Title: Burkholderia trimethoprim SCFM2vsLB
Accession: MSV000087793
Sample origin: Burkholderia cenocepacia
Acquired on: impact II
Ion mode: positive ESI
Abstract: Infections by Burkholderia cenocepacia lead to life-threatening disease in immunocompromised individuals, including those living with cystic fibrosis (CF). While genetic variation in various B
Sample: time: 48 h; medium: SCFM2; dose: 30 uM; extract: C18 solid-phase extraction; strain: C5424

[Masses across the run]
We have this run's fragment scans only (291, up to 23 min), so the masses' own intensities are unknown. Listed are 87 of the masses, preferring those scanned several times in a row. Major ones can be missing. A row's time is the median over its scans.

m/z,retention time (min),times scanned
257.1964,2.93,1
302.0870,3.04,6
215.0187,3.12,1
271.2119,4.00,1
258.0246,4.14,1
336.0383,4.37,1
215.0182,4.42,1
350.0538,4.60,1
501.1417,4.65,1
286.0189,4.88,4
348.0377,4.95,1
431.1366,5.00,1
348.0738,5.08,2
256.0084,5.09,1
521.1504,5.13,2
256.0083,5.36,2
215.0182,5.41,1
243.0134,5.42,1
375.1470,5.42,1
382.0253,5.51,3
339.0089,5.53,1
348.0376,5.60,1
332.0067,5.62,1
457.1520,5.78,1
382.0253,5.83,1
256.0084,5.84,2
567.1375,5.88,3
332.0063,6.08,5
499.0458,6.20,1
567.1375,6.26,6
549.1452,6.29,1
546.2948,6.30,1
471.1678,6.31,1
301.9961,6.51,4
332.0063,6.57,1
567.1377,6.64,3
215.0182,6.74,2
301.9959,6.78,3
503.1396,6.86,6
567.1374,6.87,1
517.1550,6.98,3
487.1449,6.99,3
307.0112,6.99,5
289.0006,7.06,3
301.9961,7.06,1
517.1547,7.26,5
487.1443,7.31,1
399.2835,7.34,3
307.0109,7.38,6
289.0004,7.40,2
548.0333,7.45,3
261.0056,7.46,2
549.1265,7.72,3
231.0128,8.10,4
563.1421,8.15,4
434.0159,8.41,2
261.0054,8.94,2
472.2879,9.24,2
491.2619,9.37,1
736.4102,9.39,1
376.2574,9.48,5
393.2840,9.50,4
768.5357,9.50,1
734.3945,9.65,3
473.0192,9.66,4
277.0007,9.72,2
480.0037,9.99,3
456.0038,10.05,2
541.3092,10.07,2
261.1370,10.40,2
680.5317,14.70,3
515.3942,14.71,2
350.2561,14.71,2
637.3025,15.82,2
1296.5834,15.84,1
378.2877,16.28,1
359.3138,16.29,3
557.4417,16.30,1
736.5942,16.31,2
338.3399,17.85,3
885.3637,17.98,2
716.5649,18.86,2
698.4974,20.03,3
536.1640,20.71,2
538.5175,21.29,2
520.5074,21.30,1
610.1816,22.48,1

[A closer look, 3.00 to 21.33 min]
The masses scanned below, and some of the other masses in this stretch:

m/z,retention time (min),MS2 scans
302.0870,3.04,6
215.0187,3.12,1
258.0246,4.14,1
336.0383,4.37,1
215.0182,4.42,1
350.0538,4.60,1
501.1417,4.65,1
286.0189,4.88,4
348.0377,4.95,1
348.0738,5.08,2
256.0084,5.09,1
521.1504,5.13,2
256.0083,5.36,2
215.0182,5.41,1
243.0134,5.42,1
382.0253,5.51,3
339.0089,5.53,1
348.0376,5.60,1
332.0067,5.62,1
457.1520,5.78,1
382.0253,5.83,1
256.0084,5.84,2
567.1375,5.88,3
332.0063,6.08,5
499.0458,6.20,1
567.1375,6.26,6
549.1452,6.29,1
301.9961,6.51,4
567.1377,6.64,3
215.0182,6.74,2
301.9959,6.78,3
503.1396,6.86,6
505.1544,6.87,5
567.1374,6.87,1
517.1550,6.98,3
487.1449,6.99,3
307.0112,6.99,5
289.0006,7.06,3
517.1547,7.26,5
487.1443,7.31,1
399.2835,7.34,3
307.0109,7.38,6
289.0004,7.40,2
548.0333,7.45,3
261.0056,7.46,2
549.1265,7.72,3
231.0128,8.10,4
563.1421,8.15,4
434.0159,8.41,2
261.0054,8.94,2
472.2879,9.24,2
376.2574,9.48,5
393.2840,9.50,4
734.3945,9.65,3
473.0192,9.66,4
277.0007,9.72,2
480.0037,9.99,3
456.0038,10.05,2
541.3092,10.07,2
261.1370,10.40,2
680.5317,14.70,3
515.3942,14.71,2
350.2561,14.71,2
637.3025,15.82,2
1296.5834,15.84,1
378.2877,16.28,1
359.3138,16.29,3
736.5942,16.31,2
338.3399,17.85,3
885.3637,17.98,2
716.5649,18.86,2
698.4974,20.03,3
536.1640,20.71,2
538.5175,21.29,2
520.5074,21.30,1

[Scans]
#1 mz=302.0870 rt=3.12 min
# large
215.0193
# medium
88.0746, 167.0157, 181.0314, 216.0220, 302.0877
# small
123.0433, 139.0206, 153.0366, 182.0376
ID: Ion C13H20NO3S2+, likely [M+H]+ of C13H19NO3S2; structure open.

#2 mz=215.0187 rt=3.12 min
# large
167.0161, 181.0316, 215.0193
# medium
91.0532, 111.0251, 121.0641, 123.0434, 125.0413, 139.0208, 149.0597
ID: Precursor loses H2S to 181.0316, CH4S to 167.0161. Ion C9H11O2S2+, likely [M+H]+ of C9H10O2S2; structure open.
Structure candidates for C9H10O2S2 [M+H]+, most likely first: CSC1=C(SC)C(=O)C(C)=CC1=O 0.15; CSC1=CC(=O)C(C)=C(SC)C1=O (in silico) 0.08; CSC1=CC(=O)C(SC)=C(C)C1=O (in silico) 0.04; not listed 0.73

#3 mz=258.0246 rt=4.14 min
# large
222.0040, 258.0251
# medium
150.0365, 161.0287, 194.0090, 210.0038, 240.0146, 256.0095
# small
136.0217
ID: Precursor loses H2O to 240.0146, 2 H2O to 222.0040, CH2O2 + H2O to 194.0090. Formula candidates: C10H12NO3S2+ 0.70. Top candidate: [M+H]+ of C10H11NO3S2. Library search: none.

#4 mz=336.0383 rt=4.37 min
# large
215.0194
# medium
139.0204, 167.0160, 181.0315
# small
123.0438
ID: Formula candidates: C11H14NO9S+ 0.49. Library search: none.

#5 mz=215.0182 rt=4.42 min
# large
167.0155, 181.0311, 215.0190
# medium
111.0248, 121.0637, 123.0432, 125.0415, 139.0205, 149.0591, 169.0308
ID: Precursor loses H2S to 181.0311, CH4S to 167.0155. Ion C9H11O2S2+, likely [M+H]+ of C9H10O2S2; structure open.
Structure candidates for C9H10O2S2 [M+H]+, most likely first: CSC1=C(SC)C(=O)C(C)=CC1=O 0.15; CSC1=CC(=O)C(C)=C(SC)C1=O (in silico) 0.08; CSC1=CC(=O)C(SC)=C(C)C1=O (in silico) 0.04; not listed 0.73

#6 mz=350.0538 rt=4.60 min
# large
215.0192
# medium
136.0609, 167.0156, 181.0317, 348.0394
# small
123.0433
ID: Formula candidates: C12H16NO9S+ 0.51. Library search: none.

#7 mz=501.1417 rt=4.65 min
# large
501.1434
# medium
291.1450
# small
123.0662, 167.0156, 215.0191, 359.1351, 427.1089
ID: Formula candidates: C22H29O11S+ 0.37. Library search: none.

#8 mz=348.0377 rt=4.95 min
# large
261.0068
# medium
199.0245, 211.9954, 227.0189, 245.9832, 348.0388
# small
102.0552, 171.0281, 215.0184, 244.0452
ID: Formula candidates: C12H14NO9S+ 0.59. Top candidate: [M+H]+ of C12H13NO9S. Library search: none.

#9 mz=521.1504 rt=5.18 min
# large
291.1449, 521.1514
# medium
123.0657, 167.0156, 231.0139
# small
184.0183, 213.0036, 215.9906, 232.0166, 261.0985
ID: Formula candidates: C25H29O10S+ 0.13. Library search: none.

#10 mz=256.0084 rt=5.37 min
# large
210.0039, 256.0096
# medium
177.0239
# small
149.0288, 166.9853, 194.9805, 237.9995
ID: Precursor loses CH2O2 to 210.0039. Tentatively 2-[(6-methoxy-1,3-benzothiazol-2-yl)sulfanyl]acetic acid, COc1ccc2nc(SCC(=O)O)sc2c1 or a related isomer (C10H9NO3S2, [M+H]+).
Structure candidates for C10H9NO3S2 [M+H]+, most likely first: 2-[(6-methoxy-1,3-benzothiazol-2-yl)sulfanyl]acetic acid, COc1ccc2nc(SCC(=O)O)sc2c1 0.44; 2-[(5-methoxy-1,3-benzothiazol-2-yl)sulfanyl]acetic acid, COc1ccc2sc(SCC(=O)O)nc2c1 0.10; not listed 0.46

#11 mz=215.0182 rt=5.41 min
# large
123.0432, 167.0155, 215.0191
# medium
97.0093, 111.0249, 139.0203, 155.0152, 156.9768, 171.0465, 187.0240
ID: Precursor loses CO to 187.0240, CH4S to 167.0155. Formula candidates: C9H11O2S2+ 0.76. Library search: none.

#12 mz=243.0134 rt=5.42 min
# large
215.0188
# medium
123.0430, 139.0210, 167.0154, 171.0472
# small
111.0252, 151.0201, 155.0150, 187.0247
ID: Precursor loses CO to 215.0188. Formula candidates: C10H11O3S2+ 0.65. Top candidate: [M+H]+ of C10H10O3S2. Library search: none.

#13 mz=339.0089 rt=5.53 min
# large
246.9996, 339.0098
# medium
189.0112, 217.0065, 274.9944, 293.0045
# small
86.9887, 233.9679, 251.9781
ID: Precursor loses CH2O2 to 293.0045, CH2O2 + H2O to 274.9944. Ion formula probably C13H11N2O5S2+.

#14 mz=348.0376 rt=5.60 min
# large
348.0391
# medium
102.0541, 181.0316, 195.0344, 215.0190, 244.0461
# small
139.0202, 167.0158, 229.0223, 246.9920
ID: Ion formula probably C13H18NO4S3+.

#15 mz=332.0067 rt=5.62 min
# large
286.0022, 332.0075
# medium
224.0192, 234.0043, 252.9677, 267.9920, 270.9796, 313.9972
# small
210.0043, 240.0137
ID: Precursor loses H2O to 313.9972, CH2O2 to 286.0022, CH2O2 + H2O to 267.9920. Ion formula probably C12H14NO4S3+.

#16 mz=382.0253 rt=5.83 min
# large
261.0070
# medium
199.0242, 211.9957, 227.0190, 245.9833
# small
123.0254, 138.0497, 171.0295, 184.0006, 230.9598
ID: Formula candidates: C12H16NO9S2+ 0.11. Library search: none.

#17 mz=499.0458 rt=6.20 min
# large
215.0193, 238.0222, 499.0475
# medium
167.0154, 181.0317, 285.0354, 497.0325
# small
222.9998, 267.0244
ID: Formula candidates: C19H19N2O10S2+ 0.09. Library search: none.

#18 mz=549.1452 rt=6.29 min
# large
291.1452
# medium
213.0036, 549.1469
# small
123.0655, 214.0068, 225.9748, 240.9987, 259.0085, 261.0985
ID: Formula candidates: C22H29O16+ 0.69. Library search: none.

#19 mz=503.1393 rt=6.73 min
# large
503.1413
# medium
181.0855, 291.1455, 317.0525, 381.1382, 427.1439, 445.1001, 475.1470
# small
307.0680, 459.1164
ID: Precursor loses CO to 475.1470. Ion C23H27N4O5S2+, likely [M+H]+ of C23H26N4O5S2; structure open.

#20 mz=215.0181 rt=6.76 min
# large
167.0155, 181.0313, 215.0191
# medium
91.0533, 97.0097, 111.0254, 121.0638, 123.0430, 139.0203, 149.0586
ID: Precursor loses H2S to 181.0313, CH4S to 167.0155. Ion C9H11O2S2+, likely [M+H]+ of C9H10O2S2; structure open.
Structure candidates for C9H10O2S2 [M+H]+, most likely first: CSC1=C(SC)C(=O)C(C)=CC1=O 0.17; CSC1=CC(=O)C(C)=C(SC)C1=O (in silico) 0.08; CSC1=CC(=O)C(SC)=C(C)C1=O (in silico) 0.04; not listed 0.71

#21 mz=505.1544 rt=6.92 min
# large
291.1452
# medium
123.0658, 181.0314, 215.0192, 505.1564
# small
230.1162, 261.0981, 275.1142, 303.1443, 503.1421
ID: Formula candidates: C25H29O9S+ 0.10. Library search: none.

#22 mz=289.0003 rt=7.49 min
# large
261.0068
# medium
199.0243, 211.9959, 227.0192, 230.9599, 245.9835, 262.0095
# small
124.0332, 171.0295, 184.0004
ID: Precursor loses CO to 261.0068. Ion C11H13O3S3+, likely [M+H]+ of C11H12O3S3; structure open.
Structure candidates for C11H14O4S3 [M+H-H2O]+, most likely first: CSc1c(O)c(SC)c(SC)c(O)c1CC(=O)O 0.11; not listed 0.89

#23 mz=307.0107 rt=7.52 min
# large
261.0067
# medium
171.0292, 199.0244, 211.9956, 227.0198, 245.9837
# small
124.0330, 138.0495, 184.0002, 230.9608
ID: [M+H]+ of C11H14O4S3; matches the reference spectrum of CSc1c(O)c(SC)c(SC)c(O)c1CC(=O)O. Stereochemistry is not determined.

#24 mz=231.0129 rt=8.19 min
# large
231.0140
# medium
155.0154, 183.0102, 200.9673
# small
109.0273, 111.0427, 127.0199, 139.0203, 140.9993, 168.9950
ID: Precursor loses CH4S to 183.0102. Formula candidates: C9H11O3S2+ 0.52. Top candidate: [M+H]+ of C9H10O3S2. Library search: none.

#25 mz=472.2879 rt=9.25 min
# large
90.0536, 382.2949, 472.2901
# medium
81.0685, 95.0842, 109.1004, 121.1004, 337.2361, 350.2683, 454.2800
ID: Precursor loses H2O to 454.2800. Ion C24H42NO8+, likely [M+H]+ of C24H41NO8; structure open. Likely class: Carboxylic acids and derivatives.

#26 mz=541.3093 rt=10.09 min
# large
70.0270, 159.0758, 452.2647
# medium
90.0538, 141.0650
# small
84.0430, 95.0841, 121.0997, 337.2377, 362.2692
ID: Ion formula probably C27H45N2O9+.

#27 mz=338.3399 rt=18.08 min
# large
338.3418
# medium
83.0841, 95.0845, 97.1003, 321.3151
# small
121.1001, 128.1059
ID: Ion C22H44NO+, likely [M+H]+ of C22H43NO; structure open.

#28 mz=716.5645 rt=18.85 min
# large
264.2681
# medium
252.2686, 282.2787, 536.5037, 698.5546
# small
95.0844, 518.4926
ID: C40H77NO9, seen as [M+H]+: HexCer 34:1;O3. Sum composition; the individual chains are not resolved. Class: hexosylceramide.

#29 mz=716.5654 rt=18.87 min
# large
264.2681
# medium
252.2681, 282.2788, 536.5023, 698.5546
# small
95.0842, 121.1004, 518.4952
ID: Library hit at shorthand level: HexCer 34:1;O3 | C40H77NO9 | [M+H]+. Sum composition; the individual chains are not resolved. (hexosylceramide)

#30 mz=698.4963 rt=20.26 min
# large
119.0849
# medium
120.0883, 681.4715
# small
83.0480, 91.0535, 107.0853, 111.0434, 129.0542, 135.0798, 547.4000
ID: Precursor loses NH3 to 681.4715. Ion C42H68NO7+, likely [M+NH4]+ of C42H64O7; structure open.
Structure candidates for C42H64O7 [M+NH4]+, most likely first: CCCCCCCCCCCCCCCCCC(=O)OCC(O)C1OC(c2ccc(C)c(C)c2)OC2COC(c3ccc(C)c(C)c3)OC21 0.33; not listed 0.67

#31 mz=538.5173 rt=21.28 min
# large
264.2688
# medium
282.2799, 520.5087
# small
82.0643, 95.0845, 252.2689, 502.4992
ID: ceramide; Cer 18:1;O2/16:0; C34H67NO3; [M+H]+. Double-bond positions are not determined.

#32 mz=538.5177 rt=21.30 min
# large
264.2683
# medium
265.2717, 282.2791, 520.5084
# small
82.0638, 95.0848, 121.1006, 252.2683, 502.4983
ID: Level 3: Cer 18:1;O2/16:0 | C34H67NO3 | [M+H]+.

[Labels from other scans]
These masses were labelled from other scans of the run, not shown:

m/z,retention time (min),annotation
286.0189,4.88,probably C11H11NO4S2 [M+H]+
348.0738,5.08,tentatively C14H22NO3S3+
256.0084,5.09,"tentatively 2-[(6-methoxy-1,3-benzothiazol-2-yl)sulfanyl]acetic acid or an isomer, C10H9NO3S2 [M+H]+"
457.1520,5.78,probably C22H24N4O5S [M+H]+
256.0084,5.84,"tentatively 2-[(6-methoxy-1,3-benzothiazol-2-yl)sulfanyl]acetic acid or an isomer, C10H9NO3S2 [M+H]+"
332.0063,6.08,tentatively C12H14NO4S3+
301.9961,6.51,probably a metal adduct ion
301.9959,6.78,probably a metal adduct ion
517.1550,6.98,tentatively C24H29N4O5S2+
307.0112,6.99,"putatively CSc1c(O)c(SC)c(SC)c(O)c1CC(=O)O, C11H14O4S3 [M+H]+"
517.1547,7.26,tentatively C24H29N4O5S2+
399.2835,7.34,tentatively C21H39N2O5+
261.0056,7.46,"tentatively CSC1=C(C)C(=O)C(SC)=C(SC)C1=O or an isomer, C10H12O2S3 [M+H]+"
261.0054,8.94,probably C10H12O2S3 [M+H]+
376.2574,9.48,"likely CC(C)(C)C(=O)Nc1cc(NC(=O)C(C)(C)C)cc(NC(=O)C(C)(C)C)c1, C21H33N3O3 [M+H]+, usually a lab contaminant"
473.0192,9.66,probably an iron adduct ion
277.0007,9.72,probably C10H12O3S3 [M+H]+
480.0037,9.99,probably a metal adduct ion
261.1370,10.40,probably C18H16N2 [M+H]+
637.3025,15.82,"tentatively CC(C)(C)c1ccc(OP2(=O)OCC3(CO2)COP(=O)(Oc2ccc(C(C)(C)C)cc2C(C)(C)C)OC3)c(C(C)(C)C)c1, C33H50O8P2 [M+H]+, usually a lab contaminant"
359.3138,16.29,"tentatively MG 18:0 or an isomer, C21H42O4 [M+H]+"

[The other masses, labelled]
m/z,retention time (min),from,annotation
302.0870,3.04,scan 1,probably C13H19NO3S2 [M+H]+
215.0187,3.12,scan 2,probably C9H10O2S2 [M+H]+
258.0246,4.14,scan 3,no label
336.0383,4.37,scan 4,no label
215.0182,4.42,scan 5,probably C9H10O2S2 [M+H]+
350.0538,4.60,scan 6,no label
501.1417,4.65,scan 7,no label
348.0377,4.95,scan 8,no label
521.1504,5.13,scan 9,no label
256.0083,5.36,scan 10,"tentatively 2-[(6-methoxy-1,3-benzothiazol-2-yl)sulfanyl]acetic acid or an isomer, C10H9NO3S2 [M+H]+"
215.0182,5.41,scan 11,no label
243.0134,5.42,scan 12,no label
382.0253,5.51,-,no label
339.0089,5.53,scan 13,tentatively C13H11N2O5S2+
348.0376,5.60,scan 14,tentatively C13H18NO4S3+
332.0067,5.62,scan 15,tentatively C12H14NO4S3+
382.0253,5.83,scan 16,no label
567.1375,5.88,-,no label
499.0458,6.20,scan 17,no label
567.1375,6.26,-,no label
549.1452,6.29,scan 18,no label
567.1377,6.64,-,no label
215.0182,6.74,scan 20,probably C9H10O2S2 [M+H]+
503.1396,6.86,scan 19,probably C23H26N4O5S2 [M+H]+
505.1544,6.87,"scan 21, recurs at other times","no label (perhaps background, or a peak's tail)"
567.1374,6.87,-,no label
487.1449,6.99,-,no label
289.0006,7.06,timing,probably [M+H-H2O]+ of the molecule that gives 307.0112 (putatively CSc1c(O)c(SC)c(SC)c(O)c1CC(=O)O)
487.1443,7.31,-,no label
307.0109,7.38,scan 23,"putatively CSc1c(O)c(SC)c(SC)c(O)c1CC(=O)O, C11H14O4S3 [M+H]+"
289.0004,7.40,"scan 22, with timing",probably [M+H-H2O]+ of the molecule that gives 307.0109 (putatively CSc1c(O)c(SC)c(SC)c(O)c1CC(=O)O)
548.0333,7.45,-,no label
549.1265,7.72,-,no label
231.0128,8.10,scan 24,no label
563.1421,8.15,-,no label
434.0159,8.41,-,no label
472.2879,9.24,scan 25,probably C24H41NO8 [M+H]+
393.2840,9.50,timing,"probably [M+NH4]+ of the molecule that gives 376.2574 (C21H33N3O3), usually a lab contaminant"
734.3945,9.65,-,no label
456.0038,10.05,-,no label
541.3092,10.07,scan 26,tentatively C27H45N2O9+
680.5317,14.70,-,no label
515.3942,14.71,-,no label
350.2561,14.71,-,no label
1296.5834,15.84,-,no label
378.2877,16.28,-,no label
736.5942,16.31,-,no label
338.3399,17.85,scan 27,probably C22H43NO [M+H]+
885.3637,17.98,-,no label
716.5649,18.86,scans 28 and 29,"putatively HexCer 34:1;O3, C40H77NO9 [M+H]+"
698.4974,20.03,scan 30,probably C42H64O7 [M+NH4]+
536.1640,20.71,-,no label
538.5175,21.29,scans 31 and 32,"Cer 18:1;O2/16:0, C34H67NO3 [M+H]+"
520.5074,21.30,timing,probably [M+H-H2O]+ of the molecule that gives 538.5175 (Cer 18:1;O2/16:0)

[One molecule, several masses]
- At 6.99 min, 2 masses probably come from one molecule, putatively CSc1c(O)c(SC)c(SC)c(O)c1CC(=O)O (C11H14O4S3): 307.0112 [M+H]+ and 289.0006 [M+H-H2O]+.
- At 7.38 min, 2 masses probably come from one molecule, putatively CSc1c(O)c(SC)c(SC)c(O)c1CC(=O)O (C11H14O4S3): 307.0109 [M+H]+ and 289.0004 [M+H-H2O]+.
- At 9.48 min, 2 masses probably come from one molecule, likely CC(C)(C)C(=O)Nc1cc(NC(=O)C(C)(C)C)cc(NC(=O)C(C)(C)C)c1 (C21H33N3O3), usually a lab contaminant: 376.2574 [M+H]+ and 393.2840 [M+NH4]+.
- At 21.29 min, 2 masses probably come from one molecule, Cer 18:1;O2/16:0 (C34H67NO3): 538.5175 [M+H]+ and 520.5074 [M+H-H2O]+.